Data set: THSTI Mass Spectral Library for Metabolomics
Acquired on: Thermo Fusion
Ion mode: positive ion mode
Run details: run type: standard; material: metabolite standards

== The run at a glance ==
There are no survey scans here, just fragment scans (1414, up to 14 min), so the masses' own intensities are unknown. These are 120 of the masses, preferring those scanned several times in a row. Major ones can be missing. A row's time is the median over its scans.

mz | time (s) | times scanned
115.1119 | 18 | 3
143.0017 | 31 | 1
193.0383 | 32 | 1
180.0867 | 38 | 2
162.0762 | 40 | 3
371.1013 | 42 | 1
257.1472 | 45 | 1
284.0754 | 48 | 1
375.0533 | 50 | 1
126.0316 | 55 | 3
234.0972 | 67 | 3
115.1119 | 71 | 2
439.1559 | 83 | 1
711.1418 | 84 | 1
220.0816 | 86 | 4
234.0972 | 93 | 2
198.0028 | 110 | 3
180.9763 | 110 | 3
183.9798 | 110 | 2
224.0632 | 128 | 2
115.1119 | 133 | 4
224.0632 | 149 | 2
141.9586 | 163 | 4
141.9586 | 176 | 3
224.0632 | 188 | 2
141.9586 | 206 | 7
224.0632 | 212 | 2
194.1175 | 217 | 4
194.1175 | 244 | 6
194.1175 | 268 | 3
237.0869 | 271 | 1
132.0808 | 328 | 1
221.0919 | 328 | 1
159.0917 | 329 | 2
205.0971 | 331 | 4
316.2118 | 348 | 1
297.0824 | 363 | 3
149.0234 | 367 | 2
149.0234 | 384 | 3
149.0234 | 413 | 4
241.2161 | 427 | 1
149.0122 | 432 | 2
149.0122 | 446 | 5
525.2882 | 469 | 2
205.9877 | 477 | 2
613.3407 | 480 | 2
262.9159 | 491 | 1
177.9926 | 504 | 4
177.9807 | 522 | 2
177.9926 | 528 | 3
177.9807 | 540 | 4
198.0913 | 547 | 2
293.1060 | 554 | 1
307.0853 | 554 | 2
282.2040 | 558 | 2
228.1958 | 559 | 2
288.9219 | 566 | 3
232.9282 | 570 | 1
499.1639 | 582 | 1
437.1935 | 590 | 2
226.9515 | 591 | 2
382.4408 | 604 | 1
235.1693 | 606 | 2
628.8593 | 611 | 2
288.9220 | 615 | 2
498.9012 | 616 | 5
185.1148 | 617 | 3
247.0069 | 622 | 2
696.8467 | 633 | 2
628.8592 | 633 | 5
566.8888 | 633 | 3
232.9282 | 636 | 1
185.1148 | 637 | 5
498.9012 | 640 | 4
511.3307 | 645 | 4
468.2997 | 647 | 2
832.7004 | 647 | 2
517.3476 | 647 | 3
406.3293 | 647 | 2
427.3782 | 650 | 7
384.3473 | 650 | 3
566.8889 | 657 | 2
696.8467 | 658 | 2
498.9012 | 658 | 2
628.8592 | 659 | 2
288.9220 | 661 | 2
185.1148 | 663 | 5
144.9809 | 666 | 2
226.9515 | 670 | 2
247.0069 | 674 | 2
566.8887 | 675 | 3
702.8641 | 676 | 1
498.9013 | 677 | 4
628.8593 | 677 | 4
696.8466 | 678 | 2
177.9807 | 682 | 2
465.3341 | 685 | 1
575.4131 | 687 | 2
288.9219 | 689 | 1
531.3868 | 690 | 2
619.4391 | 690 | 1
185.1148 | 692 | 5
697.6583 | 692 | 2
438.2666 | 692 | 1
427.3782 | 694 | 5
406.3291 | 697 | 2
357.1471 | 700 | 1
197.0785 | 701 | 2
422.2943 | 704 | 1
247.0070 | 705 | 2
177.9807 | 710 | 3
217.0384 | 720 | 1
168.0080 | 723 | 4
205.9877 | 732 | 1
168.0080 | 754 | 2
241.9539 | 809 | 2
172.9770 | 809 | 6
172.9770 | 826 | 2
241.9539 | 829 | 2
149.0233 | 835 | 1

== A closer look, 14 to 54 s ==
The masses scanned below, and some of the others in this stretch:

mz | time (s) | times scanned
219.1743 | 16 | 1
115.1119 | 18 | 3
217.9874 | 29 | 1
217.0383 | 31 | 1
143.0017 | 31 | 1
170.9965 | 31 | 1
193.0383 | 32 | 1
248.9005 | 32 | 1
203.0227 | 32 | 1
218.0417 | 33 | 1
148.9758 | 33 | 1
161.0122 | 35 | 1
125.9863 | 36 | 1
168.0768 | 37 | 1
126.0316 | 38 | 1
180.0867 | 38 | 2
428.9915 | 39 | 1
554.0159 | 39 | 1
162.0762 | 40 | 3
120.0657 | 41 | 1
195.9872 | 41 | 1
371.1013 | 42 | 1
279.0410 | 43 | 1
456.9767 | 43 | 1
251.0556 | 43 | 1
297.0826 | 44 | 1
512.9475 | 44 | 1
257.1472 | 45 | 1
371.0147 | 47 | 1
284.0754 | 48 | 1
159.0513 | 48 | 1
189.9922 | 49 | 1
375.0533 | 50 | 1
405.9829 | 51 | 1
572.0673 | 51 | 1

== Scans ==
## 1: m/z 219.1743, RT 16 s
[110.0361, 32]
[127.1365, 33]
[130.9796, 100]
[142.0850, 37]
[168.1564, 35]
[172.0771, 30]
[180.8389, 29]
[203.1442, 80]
Ion formula probably C15H23O+. Much of the strong signal is not assigned to this ion.

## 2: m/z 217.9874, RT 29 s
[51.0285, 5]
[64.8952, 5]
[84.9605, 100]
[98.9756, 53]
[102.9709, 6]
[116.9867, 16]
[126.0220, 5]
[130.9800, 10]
Reads as inorganic or metal-containing ion. Confidence 0.80.

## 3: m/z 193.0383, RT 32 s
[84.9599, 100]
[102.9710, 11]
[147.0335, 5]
Reads as inorganic or metal-containing ion. Confidence 0.80.

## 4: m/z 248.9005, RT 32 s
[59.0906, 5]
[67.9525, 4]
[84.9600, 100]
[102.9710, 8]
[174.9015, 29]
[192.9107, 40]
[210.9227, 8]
Reads as inorganic or metal-containing ion. Confidence 0.80.

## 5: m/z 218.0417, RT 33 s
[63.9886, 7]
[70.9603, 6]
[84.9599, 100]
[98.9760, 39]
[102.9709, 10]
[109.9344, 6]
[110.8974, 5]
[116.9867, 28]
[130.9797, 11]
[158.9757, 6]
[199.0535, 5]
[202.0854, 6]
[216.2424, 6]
Reads as inorganic or metal-containing ion. Confidence 0.80.

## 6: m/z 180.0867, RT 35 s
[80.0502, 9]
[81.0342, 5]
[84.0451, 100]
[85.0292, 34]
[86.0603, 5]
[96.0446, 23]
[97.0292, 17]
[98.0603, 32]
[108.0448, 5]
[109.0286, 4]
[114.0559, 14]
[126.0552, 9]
Ion C6H14NO5+, likely [M+H]+ of C6H13NO5; structure open. Confidence 1.00. Class: Organooxygen compounds.
Possible structures for C6H13NO5 [M+H]+ (probability): 2-amino-3,4,5,6-tetrahydroxyhexanal, NC(C=O)C(O)C(O)C(O)CO 0.17; Glucosamine, NC1C(O)OC(CO)C(O)C1O 0.11; none of these 0.72
Assigned peaks: 80.0502 = C5H6N+; 81.0342 = C5H5O+; 84.0451 = C4H6NO+; 85.0292 = C4H5O2+; 86.0603 = C4H8NO+ (C2H6O4 lost); 96.0446 = C5H6NO+; 97.0292 = C5H5O2+; 98.0603 = C5H8NO+; 108.0448 = C6H6NO+; 109.0286 = C6H5O2+; 114.0559 = C5H8NO2+; 126.0552 = C6H8NO2+ (3 H2O lost)

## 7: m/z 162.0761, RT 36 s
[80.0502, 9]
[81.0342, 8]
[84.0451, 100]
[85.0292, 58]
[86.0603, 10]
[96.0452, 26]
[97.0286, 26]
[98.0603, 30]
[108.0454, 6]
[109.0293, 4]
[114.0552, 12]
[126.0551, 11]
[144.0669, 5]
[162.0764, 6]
Appears at about the same time as scan 6, and together they fit one molecule, C6H13NO5, as [M+H]+ there and [M+H-H2O]+ here. So this ion is probably C6H12NO4+.
Assigned peaks: 80.0502 = C5H6N+; 81.0342 = C5H5O+; 84.0451 = C4H6NO+ (C2H6O3 lost); 85.0292 = C4H5O2+ (C2H7NO2 lost); 86.0603 = C4H8NO+ (C2H4O3 lost); 96.0452 = C5H6NO+; 97.0286 = C5H5O2+; 98.0603 = C5H8NO+ (CH2O2 + H2O lost); 108.0454 = C6H6NO+ (3 H2O lost); 109.0293 = C6H5O2+ (2 H2O + NH3 lost); 114.0552 = C5H8NO2+ (CH4O2 lost); 126.0551 = C6H8NO2+ (2 H2O lost); 144.0669 = C6H10NO3+ (H2O lost); 162.0764 = C6H12NO4+ precursor

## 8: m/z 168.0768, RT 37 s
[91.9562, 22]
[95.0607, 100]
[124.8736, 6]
Likely Spinacine, O=C(O)C1Cc2[nH]cnc2CN1 (C7H9N3O2, [M+H]+). Confidence 0.72.
Possible structures for C7H9N3O2 [M+H]+ (probability): Spinacine, O=C(O)C1Cc2[nH]cnc2CN1 0.72; none of these 0.28
Assigned peaks: 95.0607 = C5H7N2+ (C2H3NO2 lost)

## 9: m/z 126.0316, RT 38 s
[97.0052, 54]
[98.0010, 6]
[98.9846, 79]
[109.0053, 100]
C2H8NO3P, seen as [M+H]+. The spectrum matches (2-aminoethyl)phosphonate, NCCP(=O)(O)O (MSI level 2).
Assigned peaks: 97.0052 = CH6O3P+ (CH3N lost); 109.0053 = C2H6O3P+ (NH3 lost)

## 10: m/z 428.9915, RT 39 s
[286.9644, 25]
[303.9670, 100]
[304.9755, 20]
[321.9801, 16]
Reads as inorganic or metal-containing ion. Confidence 0.65.

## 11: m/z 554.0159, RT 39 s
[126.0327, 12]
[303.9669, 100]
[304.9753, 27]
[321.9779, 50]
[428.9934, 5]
Reads as inorganic or metal-containing ion. Confidence 0.65.

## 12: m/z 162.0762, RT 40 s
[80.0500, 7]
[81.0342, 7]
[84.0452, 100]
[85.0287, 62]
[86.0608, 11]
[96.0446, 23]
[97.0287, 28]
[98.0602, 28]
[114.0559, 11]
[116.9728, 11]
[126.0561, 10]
Comes out with scan 6, and together they fit one molecule, C6H13NO5, as [M+H]+ there and [M+H-H2O]+ here. The ion is then C6H12NO4+.
Possible structures for C6H13NO5 [M+H-H2O]+ (probability): 3-amino-3-deoxy-glucopyranose, NC1C(O)C(O)OC(CO)C1O 0.15; Glucosamine, NC1C(O)OC(CO)C(O)C1O 0.11; 4-deoxy-4-amino-beta-glucose, NC1C(CO)OC(O)C(O)C1O 0.06; 2-amino-3,4,5,6-tetrahydroxyhexanal, NC(C=O)C(O)C(O)C(O)CO 0.05; 1-amino-3,4,5,6-tetrahydroxyhexan-2-one, NCC(=O)C(O)C(O)C(O)CO 0.04; none of these 0.59
Assigned peaks: 80.0500 = C5H6N+; 81.0342 = C5H5O+; 84.0452 = C4H6NO+ (C2H6O3 lost); 85.0287 = C4H5O2+ (C2H7NO2 lost); 86.0608 = C4H8NO+ (C2H4O3 lost); 96.0446 = C5H6NO+; 97.0287 = C5H5O2+; 98.0602 = C5H8NO+ (CH2O2 + H2O lost); 114.0559 = C5H8NO2+ (CH4O2 lost); 126.0561 = C6H8NO2+ (2 H2O lost)

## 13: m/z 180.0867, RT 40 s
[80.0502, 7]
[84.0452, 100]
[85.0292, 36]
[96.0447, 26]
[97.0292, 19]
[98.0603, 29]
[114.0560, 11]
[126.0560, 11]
Ion C6H14NO5+, likely [M+H]+ of C6H13NO5; structure open. Confidence 0.99.
Possible structures for C6H13NO5 [M+H]+ (probability): 2-amino-3,4,5,6-tetrahydroxyhexanal, NC(C=O)C(O)C(O)C(O)CO 0.17; Glucosamine, NC1C(O)OC(CO)C(O)C1O 0.11; none of these 0.72
Assigned peaks: 80.0502 = C5H6N+; 84.0452 = C4H6NO+; 85.0292 = C4H5O2+; 96.0447 = C5H6NO+; 97.0292 = C5H5O2+; 98.0603 = C5H8NO+; 114.0560 = C5H8NO2+; 126.0560 = C6H8NO2+ (3 H2O lost)

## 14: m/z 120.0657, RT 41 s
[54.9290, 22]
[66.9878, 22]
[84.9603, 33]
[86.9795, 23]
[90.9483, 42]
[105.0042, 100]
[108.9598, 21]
Ion formula probably C4H10NO3+.

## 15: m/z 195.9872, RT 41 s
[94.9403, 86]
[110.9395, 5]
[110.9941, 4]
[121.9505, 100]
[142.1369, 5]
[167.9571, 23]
Reads as inorganic or metal-containing ion. Confidence 0.80.

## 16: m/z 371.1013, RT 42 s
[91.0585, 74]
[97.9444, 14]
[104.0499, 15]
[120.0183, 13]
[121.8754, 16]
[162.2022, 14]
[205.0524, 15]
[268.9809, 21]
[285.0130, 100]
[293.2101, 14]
Reads as siloxane background ion. Confidence 0.95.

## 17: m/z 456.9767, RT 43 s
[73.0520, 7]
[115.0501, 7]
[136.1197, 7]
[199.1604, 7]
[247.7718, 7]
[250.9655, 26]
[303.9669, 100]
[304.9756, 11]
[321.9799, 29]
Reads as inorganic or metal-containing ion. Confidence 0.65.

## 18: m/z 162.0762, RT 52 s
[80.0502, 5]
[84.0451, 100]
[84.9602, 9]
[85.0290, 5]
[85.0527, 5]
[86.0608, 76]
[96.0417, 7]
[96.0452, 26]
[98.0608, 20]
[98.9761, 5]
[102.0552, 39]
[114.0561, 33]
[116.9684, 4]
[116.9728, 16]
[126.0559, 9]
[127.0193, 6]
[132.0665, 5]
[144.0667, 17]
This mass peaks at the same time as that of scan 6, and together they fit one molecule, C6H13NO5, as [M+H]+ there and [M+H-H2O]+ here. That would make the ion C6H12NO4+.
Possible structures for C6H13NO5 [M+H-H2O]+ (probability): Glucosamine, NC1C(O)OC(CO)C(O)C1O 0.08; 3-amino-3-deoxy-glucopyranose, NC1C(O)C(O)OC(CO)C1O 0.05; Kanosamine, NC(C(O)C=O)C(O)C(O)CO 0.04; 2-amino-3,4,5,6-tetrahydroxyhexanal, NC(C=O)C(O)C(O)C(O)CO 0.03; none of these 0.80
Assigned peaks: 80.0502 = C5H6N+; 84.0451 = C4H6NO+ (C2H6O3 lost); 85.0290 = C4H5O2+ (C2H7NO2 lost); 86.0608 = C4H8NO+ (C2H4O3 lost); 96.0452 = C5H6NO+; 98.0608 = C5H8NO+ (CH2O2 + H2O lost); 102.0552 = C4H8NO2+ (C2H4O2 lost); 114.0561 = C5H8NO2+ (CH4O2 lost); 126.0559 = C6H8NO2+ (2 H2O lost); 132.0665 = C5H10NO3+ (CH2O lost); 144.0667 = C6H10NO3+ (H2O lost)

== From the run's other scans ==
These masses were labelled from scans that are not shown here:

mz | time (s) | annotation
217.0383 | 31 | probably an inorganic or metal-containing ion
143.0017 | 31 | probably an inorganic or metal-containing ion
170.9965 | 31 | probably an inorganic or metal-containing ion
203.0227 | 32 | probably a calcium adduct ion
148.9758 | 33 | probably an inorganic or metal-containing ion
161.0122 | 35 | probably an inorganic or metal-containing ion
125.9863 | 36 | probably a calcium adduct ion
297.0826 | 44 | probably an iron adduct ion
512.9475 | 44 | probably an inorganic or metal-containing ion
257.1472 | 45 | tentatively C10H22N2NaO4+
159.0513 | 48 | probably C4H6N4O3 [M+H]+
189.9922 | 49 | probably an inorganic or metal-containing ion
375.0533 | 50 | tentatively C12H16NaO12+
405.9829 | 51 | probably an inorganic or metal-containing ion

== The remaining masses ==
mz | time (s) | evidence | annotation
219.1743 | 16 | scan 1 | tentatively C15H23O+ (the spectrum may be mixed)
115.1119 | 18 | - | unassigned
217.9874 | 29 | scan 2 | probably an inorganic or metal-containing ion
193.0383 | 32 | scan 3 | probably an inorganic or metal-containing ion
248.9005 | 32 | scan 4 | probably an inorganic or metal-containing ion
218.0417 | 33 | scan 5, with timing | probably [M+K]+ of the molecule that gives 180.0867 (C6H13NO5)
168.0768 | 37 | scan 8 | likely Spinacine, C7H9N3O2 [M+H]+
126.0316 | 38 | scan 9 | putatively (2-aminoethyl)phosphonate, C2H8NO3P [M+H]+
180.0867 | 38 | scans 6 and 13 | probably C6H13NO5 [M+H]+
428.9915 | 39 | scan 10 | probably an inorganic or metal-containing ion
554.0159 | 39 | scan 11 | probably an inorganic or metal-containing ion
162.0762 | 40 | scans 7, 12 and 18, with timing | probably [M+H-H2O]+ of the molecule that gives 180.0867 (C6H13NO5)
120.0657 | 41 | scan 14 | tentatively C4H10NO3+
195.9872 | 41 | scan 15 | probably an inorganic or metal-containing ion
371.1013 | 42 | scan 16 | probably a siloxane background ion
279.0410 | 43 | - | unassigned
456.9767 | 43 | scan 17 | probably an inorganic or metal-containing ion
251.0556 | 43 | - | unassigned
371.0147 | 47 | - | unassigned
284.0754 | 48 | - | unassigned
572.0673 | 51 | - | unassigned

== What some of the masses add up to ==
- At 38 s, 3 masses probably come from one molecule, C6H13NO5: 180.0867 [M+H]+, 218.0417 [M+K]+ and 162.0762 [M+H-H2O]+.